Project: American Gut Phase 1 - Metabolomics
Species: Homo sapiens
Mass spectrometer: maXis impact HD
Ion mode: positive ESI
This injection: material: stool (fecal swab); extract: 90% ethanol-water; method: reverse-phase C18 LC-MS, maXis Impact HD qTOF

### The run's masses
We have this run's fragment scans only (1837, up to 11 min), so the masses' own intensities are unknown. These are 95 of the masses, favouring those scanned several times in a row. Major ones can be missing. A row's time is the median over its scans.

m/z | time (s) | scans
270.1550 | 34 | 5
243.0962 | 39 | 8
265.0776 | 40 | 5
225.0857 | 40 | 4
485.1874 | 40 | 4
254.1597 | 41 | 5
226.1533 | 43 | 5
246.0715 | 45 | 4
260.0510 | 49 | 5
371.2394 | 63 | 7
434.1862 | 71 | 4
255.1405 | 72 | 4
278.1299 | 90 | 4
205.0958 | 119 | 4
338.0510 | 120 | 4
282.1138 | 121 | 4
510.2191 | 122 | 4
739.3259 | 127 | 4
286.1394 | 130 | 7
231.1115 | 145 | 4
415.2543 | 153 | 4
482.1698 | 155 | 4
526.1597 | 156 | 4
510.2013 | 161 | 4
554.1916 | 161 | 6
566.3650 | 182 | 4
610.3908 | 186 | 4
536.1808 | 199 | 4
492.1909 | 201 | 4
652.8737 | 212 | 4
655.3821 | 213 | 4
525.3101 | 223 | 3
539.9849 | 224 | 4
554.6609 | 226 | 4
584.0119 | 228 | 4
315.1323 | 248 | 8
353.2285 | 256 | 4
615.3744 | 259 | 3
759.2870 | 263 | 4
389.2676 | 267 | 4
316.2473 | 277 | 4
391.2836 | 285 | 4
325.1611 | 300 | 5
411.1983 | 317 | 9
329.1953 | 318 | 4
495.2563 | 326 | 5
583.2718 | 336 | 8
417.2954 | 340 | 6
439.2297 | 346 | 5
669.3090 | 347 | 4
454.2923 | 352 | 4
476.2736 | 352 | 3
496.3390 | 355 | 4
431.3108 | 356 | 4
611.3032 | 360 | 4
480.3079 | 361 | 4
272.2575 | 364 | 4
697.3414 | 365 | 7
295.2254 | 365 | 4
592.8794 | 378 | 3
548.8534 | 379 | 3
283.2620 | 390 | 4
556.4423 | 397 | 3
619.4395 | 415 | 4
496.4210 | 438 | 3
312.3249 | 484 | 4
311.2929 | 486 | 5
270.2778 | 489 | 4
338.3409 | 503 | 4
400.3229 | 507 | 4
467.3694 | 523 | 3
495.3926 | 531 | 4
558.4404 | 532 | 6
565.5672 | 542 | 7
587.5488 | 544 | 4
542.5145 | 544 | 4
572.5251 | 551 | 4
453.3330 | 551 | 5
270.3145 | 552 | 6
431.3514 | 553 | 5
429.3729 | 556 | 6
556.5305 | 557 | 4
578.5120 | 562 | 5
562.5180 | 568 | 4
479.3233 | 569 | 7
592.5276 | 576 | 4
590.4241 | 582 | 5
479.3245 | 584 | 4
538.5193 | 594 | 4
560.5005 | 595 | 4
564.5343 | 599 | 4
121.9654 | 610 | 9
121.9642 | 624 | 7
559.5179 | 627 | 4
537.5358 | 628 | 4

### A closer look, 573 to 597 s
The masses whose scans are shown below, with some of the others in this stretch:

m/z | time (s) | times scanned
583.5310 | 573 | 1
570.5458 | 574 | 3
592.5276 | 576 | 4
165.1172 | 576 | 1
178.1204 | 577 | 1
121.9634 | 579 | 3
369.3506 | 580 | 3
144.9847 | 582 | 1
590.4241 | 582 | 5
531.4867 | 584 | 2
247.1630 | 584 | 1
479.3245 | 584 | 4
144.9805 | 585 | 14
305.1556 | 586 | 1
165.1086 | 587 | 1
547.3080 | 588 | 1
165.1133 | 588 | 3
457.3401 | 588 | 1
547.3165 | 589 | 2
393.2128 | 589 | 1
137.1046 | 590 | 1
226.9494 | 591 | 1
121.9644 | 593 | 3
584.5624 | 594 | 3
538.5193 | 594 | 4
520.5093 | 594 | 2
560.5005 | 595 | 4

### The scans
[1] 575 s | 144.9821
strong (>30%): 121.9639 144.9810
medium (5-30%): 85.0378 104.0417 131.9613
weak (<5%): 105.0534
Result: Reads as inorganic or metal-containing ion. (p = 0.80)

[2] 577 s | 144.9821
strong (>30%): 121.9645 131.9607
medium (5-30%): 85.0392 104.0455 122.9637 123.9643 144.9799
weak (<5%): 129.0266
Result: Ion formula probably C5H2N2NaS+. This scan alone may not settle the call. Much of the strong signal is not assigned to this ion.

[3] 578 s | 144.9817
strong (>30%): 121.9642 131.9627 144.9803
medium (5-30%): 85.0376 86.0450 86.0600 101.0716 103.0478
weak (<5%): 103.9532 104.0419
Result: Ion formula probably C2H7ClO3P+. This scan alone may not settle the call. Much of the strong signal is not assigned to this ion.

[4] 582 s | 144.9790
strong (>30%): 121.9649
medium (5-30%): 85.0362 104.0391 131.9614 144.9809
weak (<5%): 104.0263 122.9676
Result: Reads as inorganic or metal-containing ion. (p = 0.80)

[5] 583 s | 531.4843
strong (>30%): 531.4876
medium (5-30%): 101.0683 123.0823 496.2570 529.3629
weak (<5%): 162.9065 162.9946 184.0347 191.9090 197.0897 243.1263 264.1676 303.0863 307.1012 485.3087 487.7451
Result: The ion is C32H64N2NaO2+. This ion alone may not settle the call.

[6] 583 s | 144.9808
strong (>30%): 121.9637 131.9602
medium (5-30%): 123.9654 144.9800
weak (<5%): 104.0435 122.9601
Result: Reads as inorganic or metal-containing ion. (p = 0.80)

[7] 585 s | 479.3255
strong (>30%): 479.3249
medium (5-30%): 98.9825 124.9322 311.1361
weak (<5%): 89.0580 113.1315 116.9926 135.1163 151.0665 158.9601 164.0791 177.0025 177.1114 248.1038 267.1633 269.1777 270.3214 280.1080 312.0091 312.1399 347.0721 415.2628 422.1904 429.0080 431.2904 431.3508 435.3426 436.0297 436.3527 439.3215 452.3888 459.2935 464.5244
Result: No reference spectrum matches. No formula scored well. Small ions: 135.1163 C10H15+, 113.1315 C8H17+.

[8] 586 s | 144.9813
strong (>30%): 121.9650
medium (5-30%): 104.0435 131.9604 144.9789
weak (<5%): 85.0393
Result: Ion formula probably C2H7ClO3P+. This scan alone may not settle the call. Much of the strong signal is not assigned to this ion.

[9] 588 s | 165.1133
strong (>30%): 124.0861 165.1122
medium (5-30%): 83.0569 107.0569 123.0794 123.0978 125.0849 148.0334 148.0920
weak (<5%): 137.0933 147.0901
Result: Ion formula probably C8H13N4+. This scan alone may not settle the call. (p = 0.90).
Peak formulas, by exact mass: 165.1122 C8H13N4+ precursor; 124.0861 C6H10N3+ (loss of C2H3N)

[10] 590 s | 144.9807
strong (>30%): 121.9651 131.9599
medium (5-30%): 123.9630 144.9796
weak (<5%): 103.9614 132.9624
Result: Reads as inorganic or metal-containing ion. (p = 0.80)

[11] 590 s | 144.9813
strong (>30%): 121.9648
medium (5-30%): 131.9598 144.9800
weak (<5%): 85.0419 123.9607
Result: Reads as inorganic or metal-containing ion. (p = 0.80)

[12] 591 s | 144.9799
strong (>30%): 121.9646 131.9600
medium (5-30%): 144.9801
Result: Reads as inorganic or metal-containing ion. (p = 0.80)

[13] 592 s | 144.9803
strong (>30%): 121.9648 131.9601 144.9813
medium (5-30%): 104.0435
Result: Reads as inorganic or metal-containing ion. (p = 0.80)

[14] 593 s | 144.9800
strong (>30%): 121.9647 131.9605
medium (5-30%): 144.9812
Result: Reads as inorganic or metal-containing ion. (p = 0.80)

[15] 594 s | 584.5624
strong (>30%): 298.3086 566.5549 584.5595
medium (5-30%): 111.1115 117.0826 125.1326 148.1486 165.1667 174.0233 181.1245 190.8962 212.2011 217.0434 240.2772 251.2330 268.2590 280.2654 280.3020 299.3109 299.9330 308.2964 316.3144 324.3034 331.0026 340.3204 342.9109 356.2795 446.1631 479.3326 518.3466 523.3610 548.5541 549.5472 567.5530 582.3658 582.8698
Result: Ion formula probably C36H74NO4+.

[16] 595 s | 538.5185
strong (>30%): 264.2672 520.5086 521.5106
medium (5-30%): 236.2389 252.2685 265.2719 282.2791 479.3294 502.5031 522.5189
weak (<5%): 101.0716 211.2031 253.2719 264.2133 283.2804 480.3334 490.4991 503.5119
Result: Cer 18:1;O2/16:0, C34H67NO3, [M+H]+; ceramide by its class-specific fragments.
Peak formulas, by exact mass: 520.5086 C34H66NO2+ (loss of H2O); 490.4991 C33H64NO+ (loss of CH4O2); 282.2791 C18H36NO+; 264.2672 C18H34N+; 252.2685 C17H34N+

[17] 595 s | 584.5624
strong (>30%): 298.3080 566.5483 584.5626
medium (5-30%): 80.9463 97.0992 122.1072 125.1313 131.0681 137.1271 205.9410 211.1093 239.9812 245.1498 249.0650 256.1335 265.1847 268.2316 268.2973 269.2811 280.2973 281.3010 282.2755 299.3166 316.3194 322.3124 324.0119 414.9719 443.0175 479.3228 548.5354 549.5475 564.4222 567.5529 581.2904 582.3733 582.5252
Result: Ion formula probably C36H74NO4+.

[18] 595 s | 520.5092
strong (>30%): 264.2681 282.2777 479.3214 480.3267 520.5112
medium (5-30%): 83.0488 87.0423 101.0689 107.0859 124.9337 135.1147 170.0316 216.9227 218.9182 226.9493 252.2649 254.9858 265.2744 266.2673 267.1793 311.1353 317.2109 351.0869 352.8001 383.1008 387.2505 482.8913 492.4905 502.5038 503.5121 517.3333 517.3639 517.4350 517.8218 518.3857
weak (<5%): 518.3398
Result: Appears at about the same time as scan 16, and the two masses fit one molecule, C34H67NO3, as [M+H]+ there and [M+H-H2O]+ here. So this ion is probably C34H66NO2+.

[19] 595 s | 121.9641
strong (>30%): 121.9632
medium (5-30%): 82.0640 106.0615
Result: Reads as inorganic or metal-containing ion. This scan alone may not settle the call. (p = 0.64)

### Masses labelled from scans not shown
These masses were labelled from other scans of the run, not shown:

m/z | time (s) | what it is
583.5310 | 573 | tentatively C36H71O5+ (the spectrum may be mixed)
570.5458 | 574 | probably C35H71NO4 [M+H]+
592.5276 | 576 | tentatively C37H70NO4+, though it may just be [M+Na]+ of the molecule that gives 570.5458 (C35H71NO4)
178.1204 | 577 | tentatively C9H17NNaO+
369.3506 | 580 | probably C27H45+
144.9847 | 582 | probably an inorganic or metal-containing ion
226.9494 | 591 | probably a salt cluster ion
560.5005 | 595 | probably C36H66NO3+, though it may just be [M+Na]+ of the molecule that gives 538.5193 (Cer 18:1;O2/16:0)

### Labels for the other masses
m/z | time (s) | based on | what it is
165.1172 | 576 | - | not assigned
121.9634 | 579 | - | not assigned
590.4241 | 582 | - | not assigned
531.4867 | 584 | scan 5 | probably C32H64N2NaO2+
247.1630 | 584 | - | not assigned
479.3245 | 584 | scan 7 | not assigned
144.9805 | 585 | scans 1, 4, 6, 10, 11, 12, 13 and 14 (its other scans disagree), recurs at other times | probably an inorganic or metal-containing ion (perhaps background, or a peak's tail)
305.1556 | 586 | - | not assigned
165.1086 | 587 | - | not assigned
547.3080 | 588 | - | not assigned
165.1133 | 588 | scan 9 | tentatively C8H13N4+
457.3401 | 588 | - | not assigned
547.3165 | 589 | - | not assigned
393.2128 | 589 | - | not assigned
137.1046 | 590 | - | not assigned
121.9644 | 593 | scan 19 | probably an inorganic or metal-containing ion
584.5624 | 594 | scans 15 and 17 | tentatively C36H74NO4+
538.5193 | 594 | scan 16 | Cer 18:1;O2/16:0, C34H67NO3 [M+H]+
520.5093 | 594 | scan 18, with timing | probably [M+H-H2O]+ of the molecule that gives 538.5193 (Cer 18:1;O2/16:0)

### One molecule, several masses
- At 594 s, 2 masses probably come from one molecule, Cer 18:1;O2/16:0 (C34H67NO3): 538.5193 [M+H]+ and 520.5093 [M+H-H2O]+.